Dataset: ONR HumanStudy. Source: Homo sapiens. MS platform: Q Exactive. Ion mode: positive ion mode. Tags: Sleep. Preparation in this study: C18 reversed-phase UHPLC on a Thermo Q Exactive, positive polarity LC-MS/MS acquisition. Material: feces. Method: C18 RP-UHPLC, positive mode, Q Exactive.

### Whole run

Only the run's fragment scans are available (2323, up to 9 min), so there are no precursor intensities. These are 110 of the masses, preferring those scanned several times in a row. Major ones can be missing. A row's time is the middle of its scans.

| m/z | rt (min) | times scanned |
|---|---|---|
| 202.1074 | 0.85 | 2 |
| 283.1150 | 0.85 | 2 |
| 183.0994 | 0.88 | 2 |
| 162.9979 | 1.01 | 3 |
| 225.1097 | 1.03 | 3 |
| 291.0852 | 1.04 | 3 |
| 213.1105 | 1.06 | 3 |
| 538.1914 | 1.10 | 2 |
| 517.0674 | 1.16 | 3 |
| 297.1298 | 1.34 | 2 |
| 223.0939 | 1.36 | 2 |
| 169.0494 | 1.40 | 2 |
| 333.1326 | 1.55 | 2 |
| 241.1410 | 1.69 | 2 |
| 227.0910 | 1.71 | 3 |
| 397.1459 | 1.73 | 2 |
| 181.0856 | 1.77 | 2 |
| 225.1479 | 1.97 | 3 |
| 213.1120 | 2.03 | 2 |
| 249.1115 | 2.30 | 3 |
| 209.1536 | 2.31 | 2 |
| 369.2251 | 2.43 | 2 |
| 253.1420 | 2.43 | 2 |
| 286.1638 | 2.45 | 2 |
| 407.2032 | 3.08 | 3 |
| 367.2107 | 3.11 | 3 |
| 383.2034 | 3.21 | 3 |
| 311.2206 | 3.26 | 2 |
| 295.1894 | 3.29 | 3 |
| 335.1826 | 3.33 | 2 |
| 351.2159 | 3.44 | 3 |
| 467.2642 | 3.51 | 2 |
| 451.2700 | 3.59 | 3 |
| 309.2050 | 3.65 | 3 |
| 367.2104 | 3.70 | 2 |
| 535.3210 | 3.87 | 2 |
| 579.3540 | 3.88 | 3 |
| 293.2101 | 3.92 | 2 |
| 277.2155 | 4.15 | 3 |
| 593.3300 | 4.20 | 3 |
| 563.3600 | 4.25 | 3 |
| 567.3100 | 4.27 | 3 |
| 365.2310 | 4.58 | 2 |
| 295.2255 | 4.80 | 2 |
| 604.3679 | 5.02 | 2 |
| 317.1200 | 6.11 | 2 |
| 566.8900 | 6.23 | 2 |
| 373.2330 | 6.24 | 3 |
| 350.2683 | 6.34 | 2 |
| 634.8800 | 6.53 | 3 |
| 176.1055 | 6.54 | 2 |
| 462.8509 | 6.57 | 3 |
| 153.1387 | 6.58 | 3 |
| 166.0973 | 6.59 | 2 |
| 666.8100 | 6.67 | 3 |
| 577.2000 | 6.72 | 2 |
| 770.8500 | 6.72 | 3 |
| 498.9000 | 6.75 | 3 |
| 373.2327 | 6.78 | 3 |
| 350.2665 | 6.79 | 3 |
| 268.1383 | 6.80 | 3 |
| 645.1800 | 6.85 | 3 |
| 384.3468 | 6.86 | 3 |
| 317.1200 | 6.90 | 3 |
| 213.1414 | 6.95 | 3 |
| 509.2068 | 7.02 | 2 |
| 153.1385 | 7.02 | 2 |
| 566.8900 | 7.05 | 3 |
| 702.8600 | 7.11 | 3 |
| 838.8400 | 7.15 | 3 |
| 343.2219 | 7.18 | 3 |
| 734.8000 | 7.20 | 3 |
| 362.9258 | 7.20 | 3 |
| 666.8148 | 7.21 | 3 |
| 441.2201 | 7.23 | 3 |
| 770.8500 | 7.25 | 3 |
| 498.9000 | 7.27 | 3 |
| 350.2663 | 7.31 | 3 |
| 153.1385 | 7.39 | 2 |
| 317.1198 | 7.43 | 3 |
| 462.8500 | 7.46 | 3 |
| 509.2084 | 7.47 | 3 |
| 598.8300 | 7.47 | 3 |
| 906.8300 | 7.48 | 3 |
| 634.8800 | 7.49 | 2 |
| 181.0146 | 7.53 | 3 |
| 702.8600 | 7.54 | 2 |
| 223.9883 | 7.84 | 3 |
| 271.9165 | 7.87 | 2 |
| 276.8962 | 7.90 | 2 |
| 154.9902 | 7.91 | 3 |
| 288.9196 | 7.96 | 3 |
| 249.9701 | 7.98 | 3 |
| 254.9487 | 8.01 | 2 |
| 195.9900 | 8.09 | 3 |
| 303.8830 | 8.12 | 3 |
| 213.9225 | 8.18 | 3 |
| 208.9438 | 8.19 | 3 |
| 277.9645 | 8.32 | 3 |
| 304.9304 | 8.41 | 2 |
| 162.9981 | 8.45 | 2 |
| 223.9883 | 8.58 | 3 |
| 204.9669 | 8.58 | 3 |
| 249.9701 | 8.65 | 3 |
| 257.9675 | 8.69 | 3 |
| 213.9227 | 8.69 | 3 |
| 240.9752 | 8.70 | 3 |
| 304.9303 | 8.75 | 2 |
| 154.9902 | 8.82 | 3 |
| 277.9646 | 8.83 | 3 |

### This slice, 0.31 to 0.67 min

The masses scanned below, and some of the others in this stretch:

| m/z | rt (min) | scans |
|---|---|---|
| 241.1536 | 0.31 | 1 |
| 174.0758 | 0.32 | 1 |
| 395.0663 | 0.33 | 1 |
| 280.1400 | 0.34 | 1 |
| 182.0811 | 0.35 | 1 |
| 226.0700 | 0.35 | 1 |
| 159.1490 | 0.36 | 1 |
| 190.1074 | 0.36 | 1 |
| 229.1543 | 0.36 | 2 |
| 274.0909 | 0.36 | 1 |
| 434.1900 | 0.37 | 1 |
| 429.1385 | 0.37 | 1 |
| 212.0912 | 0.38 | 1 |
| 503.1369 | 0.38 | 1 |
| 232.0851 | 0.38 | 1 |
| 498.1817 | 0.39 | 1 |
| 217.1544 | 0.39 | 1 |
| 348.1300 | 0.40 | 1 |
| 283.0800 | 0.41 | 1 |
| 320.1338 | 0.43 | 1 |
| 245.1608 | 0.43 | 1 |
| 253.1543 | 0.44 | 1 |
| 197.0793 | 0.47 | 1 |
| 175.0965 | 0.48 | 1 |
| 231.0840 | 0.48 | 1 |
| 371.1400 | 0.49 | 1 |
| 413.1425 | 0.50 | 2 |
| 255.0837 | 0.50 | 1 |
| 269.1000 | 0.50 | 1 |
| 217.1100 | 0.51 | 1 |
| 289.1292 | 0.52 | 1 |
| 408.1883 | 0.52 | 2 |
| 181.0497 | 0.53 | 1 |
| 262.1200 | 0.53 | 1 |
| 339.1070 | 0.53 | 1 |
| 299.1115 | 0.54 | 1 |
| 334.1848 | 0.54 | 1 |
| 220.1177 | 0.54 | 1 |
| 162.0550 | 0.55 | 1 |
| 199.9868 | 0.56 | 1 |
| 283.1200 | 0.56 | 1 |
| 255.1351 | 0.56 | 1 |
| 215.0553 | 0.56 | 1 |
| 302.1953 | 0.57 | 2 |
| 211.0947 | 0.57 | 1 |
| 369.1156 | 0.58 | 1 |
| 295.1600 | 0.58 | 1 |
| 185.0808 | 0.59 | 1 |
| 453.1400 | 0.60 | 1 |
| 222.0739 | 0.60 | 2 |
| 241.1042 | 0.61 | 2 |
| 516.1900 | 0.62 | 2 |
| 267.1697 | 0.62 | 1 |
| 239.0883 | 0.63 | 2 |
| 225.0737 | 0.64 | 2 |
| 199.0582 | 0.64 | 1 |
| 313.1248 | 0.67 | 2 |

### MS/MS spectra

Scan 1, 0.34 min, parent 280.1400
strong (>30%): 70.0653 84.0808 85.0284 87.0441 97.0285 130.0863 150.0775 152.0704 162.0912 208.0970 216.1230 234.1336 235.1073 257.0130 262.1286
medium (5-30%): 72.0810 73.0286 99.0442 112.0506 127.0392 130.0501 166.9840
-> Ion formula probably C11H22NO7+. This ion alone may not settle the call.
Peak assignments: 70.0653: C4H8N+ | 72.0810: C4H10N+ | 73.0286: C3H5O2+ | 84.0808: C5H10N+ | 85.0284: C4H5O2+ | 87.0441: C4H7O2+ | 97.0285: C5H5O2+ | 99.0442: C5H7O2+ | 127.0392: C6H7O3+ | 130.0501: C5H8NO3+ | 130.0863: C6H12NO2+ | 150.0775: C5H12NO4+ | 152.0704: C8H10NO2+ | 162.0912: C10H12NO+ | 208.0970: C11H14NO3+ | 216.1230: C10H18NO4+ (loss of CH2O2 + H2O) | 234.1336: C10H20NO5+ (loss of CH2O2) | 262.1286: C11H20NO6+ (loss of H2O)

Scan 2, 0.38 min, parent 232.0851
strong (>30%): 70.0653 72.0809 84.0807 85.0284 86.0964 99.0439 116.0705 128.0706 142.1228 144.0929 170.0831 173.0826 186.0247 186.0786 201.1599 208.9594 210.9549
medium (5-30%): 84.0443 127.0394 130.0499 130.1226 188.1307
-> Neutral losses: CH2O2 to 186.0786. Small ions: 116.0705 C5H10NO2+, 86.0964 C5H12N+, 85.0284 C4H5O2+, 84.0807 C5H10N+, 84.0443 C4H6NO+, 72.0809 C4H10N+, 70.0653 C4H8N+. No confident formula. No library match.

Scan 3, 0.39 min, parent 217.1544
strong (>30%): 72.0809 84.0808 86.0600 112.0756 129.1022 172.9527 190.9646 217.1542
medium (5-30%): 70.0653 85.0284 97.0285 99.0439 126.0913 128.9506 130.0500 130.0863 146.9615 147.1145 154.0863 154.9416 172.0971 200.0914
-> Ion formula probably C10H21N2O3+.
Peak assignments: 70.0653: C4H8N+ | 72.0809: C4H10N+ | 84.0808: C5H10N+ | 85.0284: C4H5O2+ | 86.0600: C4H8NO+ | 97.0285: C5H5O2+ | 99.0439: C5H7O2+ | 112.0756: C6H10NO+ | 126.0913: C7H12NO+ (loss of C3H9NO2) | 129.1022: C6H13N2O+ (loss of C4H8O2) | 130.0500: C5H8NO3+ (loss of C5H13N) | 130.0863: C6H12NO2+ (loss of C4H9NO) | 154.0863: C8H12NO2+ | 172.0971: C8H14NO3+ (loss of C2H7N) | 217.1542: precursor

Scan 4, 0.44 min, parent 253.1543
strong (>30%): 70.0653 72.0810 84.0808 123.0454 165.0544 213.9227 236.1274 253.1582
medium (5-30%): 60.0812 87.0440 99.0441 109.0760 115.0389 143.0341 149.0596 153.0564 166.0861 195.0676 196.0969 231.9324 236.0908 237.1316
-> Neutral losses: NH3 to 236.1274. Small ions: 115.0389 C5H7O3+, 109.0760 C6H9N2+, 87.0440 C4H7O2+, 84.0808 C5H10N+, 72.0810 C4H10N+, 70.0653 C4H8N+, 60.0812 C3H10N+. No confident formula. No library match.

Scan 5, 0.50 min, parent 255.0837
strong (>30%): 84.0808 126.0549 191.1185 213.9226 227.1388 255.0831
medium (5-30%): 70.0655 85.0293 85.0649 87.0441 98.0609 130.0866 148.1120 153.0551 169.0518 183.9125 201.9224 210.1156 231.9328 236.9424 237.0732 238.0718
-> Neutral losses: H2O to 237.0732. Small ions: 87.0441 C4H7O2+, 85.0293 C4H5O2+, 84.0808 C5H10N+, 70.0655 C4H8N+. No confident formula. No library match.

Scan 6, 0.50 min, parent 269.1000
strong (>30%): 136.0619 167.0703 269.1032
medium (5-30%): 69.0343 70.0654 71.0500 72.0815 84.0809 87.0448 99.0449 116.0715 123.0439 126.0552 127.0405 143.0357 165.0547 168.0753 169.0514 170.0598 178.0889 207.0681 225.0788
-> Neutral losses: C6H10O4 to 123.0439. Small ions: 116.0715 C5H10NO2+, 87.0448 C4H7O2+, 84.0809 C5H10N+, 72.0815 C4H10N+, 70.0654 C4H8N+. No confident formula. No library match.

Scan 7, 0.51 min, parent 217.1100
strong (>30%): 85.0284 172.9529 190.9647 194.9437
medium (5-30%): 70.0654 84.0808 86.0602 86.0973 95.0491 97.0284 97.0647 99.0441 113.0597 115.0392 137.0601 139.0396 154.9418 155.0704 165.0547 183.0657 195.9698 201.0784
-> Small ions: 86.0973 C5H12N+, 86.0602 C4H8NO+, 84.0808 C5H10N+, 70.0654 C4H8N+. No confident formula. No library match.

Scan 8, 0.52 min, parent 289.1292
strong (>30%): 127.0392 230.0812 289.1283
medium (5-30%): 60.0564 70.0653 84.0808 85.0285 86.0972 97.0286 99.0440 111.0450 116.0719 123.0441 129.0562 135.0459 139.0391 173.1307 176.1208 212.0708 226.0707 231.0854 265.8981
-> C14H17N4O3+; most likely C14H16N4O3 as [M+H]+. No structure assigned. This scan alone may not settle the call.
Peak assignments: 70.0653: C4H8N+ | 84.0808: C5H10N+ | 85.0285: C4H5O2+ | 86.0972: C5H12N+ | 97.0286: C5H5O2+ | 99.0440: C5H7O2+ | 111.0450: C6H7O2+ | 116.0719: C5H10NO2+ | 123.0441: C7H7O2+ | 127.0392: C6H7O3+ | 139.0391: C7H7O3+ | 212.0708: C13H10NO2+ (loss of CH7N3O) | 230.0812: C13H12NO3+ (loss of CH5N3) | 289.1283: precursor

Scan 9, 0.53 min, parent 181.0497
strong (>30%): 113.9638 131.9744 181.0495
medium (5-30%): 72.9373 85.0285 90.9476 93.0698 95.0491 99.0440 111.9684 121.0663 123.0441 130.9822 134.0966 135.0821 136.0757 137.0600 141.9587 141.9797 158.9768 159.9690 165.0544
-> The ion is C9H9O4+. This scan alone may not settle the call. Some main peaks are unassigned, so the spectrum may be mixed.

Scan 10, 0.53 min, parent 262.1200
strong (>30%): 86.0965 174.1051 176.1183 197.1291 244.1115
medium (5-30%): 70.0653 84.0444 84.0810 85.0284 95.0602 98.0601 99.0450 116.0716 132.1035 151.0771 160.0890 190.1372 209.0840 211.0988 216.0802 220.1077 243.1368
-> C13H16N3O3+; most likely C13H15N3O3 as [M+H]+. No structure assigned. This scan alone may not settle the call.
Peak assignments: 70.0653: C4H8N+ | 84.0444: C4H6NO+ | 84.0810: C5H10N+ | 85.0284: C4H5O2+ | 86.0965: C5H12N+ | 95.0602: C5H7N2+ | 98.0601: C5H8NO+ | 99.0450: C5H7O2+ | 116.0716: C5H10NO2+ | 176.1183: C10H14N3+ (loss of C3H2O3) | 220.1077: C11H14N3O2+ (loss of C2H2O)

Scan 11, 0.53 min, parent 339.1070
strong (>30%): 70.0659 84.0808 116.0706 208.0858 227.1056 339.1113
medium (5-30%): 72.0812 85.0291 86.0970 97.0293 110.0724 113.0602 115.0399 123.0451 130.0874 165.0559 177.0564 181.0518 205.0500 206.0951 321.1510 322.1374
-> Neutral losses: C6H10O5 to 177.0564. Small ions: 130.0874 C6H12NO2+, 116.0706 C5H10NO2+, 86.0970 C5H12N+, 85.0291 C4H5O2+, 84.0808 C5H10N+, 72.0812 C4H10N+, 70.0659 C4H8N+. Ranked ion formulas (unconfirmed): C17H15N4O4+, score 0.13. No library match.

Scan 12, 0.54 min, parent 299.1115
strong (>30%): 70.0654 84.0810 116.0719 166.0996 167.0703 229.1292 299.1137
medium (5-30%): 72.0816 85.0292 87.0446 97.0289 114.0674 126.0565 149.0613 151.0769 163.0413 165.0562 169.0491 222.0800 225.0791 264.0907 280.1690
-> Neutral losses: C5H8O4 to 167.0703. Small ions: 116.0719 C5H10NO2+, 87.0446 C4H7O2+, 85.0292 C4H5O2+, 84.0810 C5H10N+, 72.0816 C4H10N+, 70.0654 C4H8N+. No confident formula. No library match.

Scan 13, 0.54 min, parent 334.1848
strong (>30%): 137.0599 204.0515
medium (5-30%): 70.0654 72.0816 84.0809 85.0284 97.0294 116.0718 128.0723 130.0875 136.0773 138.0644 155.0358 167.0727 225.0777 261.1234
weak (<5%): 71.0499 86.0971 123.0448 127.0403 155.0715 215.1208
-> Small ions: 130.0875 C6H12NO2+, 116.0718 C5H10NO2+, 97.0294 C5H5O2+, 85.0284 C4H5O2+, 84.0809 C5H10N+, 72.0816 C4H10N+, 70.0654 C4H8N+. No confident formula. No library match.

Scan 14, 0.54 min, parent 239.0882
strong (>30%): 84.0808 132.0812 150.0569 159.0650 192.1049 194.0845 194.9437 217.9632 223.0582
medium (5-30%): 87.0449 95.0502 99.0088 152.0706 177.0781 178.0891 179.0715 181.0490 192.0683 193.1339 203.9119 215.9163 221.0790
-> Neutral losses: H2O to 221.0790. Small ions: 99.0088 C4H3O3+, 95.0502 C6H7O+, 87.0449 C4H7O2+, 84.0808 C5H10N+. No confident formula. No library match.

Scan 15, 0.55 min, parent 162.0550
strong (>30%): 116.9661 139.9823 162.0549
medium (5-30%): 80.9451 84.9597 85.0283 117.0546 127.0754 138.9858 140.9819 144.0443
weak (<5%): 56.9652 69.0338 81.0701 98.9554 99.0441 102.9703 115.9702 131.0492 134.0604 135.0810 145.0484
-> Probably not a sample metabolite as such: magnesium adduct ion, MgC3H12N3OS+.

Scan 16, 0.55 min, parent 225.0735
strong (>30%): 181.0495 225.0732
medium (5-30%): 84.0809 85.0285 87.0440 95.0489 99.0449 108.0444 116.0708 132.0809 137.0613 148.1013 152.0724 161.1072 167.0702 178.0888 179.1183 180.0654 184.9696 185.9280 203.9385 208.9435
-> Small ions: 132.0809 C9H10N+, 116.0708 C5H10NO2+, 87.0440 C4H7O2+, 85.0285 C4H5O2+. No confident formula. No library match.

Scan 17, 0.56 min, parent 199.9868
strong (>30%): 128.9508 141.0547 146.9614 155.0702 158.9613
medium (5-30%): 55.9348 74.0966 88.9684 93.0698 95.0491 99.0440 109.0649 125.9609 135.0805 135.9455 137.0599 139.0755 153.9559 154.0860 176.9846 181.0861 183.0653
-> Reads as inorganic or metal-containing ion. This scan alone may not settle the call.

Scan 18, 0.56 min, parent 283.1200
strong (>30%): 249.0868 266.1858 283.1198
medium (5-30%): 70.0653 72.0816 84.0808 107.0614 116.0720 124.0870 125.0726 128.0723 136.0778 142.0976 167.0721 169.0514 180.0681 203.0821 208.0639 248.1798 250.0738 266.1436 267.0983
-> Small ions: 116.0720 C5H10NO2+, 84.0808 C5H10N+, 72.0816 C4H10N+, 70.0653 C4H8N+. No confident formula. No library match.

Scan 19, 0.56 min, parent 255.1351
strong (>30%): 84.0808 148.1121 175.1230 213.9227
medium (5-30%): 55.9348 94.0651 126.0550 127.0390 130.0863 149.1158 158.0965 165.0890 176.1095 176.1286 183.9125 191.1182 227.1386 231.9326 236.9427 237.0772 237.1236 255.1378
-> [M+H]+ of C12H18N2O4; best candidate, uncertain: pyrraline, NC(CCCCn1c(C=O)ccc1CO)C(=O)O.
Peak assignments: 84.0808: C5H10N+ | 94.0651: C6H8N+ | 126.0550: C6H8NO2+ | 127.0390: C6H7O3+ | 130.0863: C6H12NO2+ | 148.1121: C10H14N+ | 158.0965: C11H12N+ | 175.1230: C11H15N2+ (loss of CH4O4) | 191.1182: C11H15N2O+ (loss of CH2O2 + H2O) | 227.1386: C11H19N2O3+ (loss of CO) | 237.1236: C12H17N2O3+ (loss of H2O)
Ranked candidates for C12H18N2O4 [M+H]+: pyrraline, NC(CCCCn1c(C=O)ccc1CO)C(=O)O, p=0.66 | something else, p=0.34

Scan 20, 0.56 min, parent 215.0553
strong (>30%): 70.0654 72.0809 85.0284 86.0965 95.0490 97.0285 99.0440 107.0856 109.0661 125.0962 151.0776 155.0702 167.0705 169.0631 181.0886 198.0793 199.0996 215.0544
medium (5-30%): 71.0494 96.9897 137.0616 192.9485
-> Small ions: 109.0661 C7H9O+, 85.0284 C4H5O2+. No confident formula. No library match.

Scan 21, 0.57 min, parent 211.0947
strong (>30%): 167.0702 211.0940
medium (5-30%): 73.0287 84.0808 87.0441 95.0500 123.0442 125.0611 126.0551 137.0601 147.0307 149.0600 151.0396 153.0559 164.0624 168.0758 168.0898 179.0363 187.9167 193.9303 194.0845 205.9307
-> Ranked ion formulas (unconfirmed): C11H15O4+, score 0.70. Top candidate: [M+H]+ of C11H14O4. If C11H15O4+: assigned ions: 167.0702 C9H11O3+, 153.0559 C8H9O3+, 151.0396 C8H7O3+, 149.0600 C9H9O2+, 137.0601 C8H9O2+, 125.0611 C7H9O2+, 123.0442 C7H7O2+, 95.0500 C6H7O+, 87.0441 C4H7O2+, 73.0287 C3H5O2+. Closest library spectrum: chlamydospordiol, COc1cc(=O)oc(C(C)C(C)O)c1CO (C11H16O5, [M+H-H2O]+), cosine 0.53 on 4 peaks; too weak to name it.

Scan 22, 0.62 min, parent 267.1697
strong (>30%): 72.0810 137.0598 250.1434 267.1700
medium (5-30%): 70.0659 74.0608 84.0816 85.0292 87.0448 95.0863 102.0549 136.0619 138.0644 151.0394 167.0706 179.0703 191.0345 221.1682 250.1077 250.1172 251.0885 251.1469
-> [M+H]+ of C14H22N2O3; best candidate, uncertain: COc1cc(CCC(=O)NCCCCN)ccc1O. Class: Phenols.
Peak assignments: 70.0659: C4H8N+ | 72.0810: C4H10N+ | 74.0608: C3H8NO+ | 84.0816: C5H10N+ | 85.0292: C4H5O2+ | 87.0448: C4H7O2+ | 95.0863: C7H11+ | 102.0549: C4H8NO2+ | 137.0598: C8H9O2+ | 151.0394: C8H7O3+ | 167.0706: C9H11O3+ | 179.0703: C10H11O3+ (loss of C4H12N2) | 250.1434: C14H20NO3+ (loss of NH3) | 267.1700: precursor
Ranked candidates for C14H22N2O3 [M+H]+: COc1cc(CCC(=O)NCCCCN)ccc1O, p=0.54 | COc1ccc(CCC(=O)NCCCCN)cc1O (in silico), p=0.04 | something else, p=0.42

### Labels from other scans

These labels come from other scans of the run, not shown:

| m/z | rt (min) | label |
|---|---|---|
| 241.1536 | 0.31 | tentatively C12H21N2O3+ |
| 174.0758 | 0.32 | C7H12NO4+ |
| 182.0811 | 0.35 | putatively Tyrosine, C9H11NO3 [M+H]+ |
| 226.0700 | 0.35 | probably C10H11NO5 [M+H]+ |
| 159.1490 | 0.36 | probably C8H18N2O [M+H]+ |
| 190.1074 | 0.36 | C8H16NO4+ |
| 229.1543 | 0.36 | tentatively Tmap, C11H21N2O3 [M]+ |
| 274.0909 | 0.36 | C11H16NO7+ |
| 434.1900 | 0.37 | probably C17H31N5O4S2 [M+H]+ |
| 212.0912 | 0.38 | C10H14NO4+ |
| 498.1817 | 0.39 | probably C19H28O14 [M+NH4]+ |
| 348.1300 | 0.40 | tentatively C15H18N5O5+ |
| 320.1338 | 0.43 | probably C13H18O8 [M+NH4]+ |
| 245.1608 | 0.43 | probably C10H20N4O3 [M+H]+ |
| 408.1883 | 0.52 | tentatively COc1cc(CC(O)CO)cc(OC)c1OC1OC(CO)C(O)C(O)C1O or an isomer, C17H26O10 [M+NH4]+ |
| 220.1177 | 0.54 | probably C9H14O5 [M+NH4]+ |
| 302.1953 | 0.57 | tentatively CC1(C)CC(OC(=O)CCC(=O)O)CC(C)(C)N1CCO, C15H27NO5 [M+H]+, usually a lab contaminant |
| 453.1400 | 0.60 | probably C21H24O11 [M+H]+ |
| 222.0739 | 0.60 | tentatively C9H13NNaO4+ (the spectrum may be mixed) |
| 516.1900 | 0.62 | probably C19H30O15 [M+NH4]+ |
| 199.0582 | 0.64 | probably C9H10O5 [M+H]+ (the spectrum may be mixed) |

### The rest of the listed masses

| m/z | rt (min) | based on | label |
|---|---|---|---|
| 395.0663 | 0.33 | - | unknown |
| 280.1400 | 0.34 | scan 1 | tentatively C11H22NO7+ |
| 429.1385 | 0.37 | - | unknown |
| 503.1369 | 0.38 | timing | probably [M+Na]+ of the molecule that gives 498.1817 (C19H28O14) |
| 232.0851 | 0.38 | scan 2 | unknown |
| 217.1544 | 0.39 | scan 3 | tentatively C10H21N2O3+ |
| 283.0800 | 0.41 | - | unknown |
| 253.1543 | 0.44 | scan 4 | unknown |
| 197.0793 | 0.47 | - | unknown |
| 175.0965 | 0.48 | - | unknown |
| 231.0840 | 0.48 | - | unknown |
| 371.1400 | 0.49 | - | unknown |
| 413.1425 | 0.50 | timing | probably [M+Na]+ of the molecule that gives 408.1883 (tentatively COc1cc(CC(O)CO)cc(OC)c1OC1OC(CO)C(O)C(O)C1O or an isomer) |
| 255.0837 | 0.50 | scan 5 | unknown |
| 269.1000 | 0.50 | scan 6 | unknown |
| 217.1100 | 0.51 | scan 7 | unknown |
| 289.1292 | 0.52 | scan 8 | probably C14H16N4O3 [M+H]+ |
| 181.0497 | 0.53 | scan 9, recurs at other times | probably C9H9O4+ (the spectrum may be mixed) (perhaps background, or a peak's tail) |
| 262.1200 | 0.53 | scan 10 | probably C13H15N3O3 [M+H]+ |
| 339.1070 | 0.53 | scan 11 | unknown |
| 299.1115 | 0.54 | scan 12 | unknown |
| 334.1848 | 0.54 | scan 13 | unknown |
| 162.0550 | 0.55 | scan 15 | probably a magnesium adduct ion |
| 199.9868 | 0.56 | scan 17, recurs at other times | probably an inorganic or metal-containing ion (perhaps background, or a peak's tail) |
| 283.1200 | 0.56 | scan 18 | unknown |
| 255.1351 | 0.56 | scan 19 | tentatively pyrraline, C12H18N2O4 [M+H]+ |
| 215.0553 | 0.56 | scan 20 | unknown |
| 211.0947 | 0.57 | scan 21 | unknown |
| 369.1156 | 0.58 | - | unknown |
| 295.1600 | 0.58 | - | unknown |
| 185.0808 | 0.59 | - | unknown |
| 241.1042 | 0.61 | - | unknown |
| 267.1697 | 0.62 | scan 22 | tentatively COc1cc(CCC(=O)NCCCCN)ccc1O, C14H22N2O3 [M+H]+ |
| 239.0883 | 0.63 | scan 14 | unknown |
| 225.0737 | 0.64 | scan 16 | unknown |
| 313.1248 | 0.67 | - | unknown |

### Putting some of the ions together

- At 0.39 min, 2 masses probably come from one molecule, C19H28O14: 498.1817 [M+NH4]+ and 503.1369 [M+Na]+.
- At 0.52 min, 2 masses probably come from one molecule, tentatively COc1cc(CC(O)CO)cc(OC)c1OC1OC(CO)C(O)C(O)C1O or an isomer (C17H26O10): 408.1883 [M+NH4]+ and 413.1425 [M+Na]+.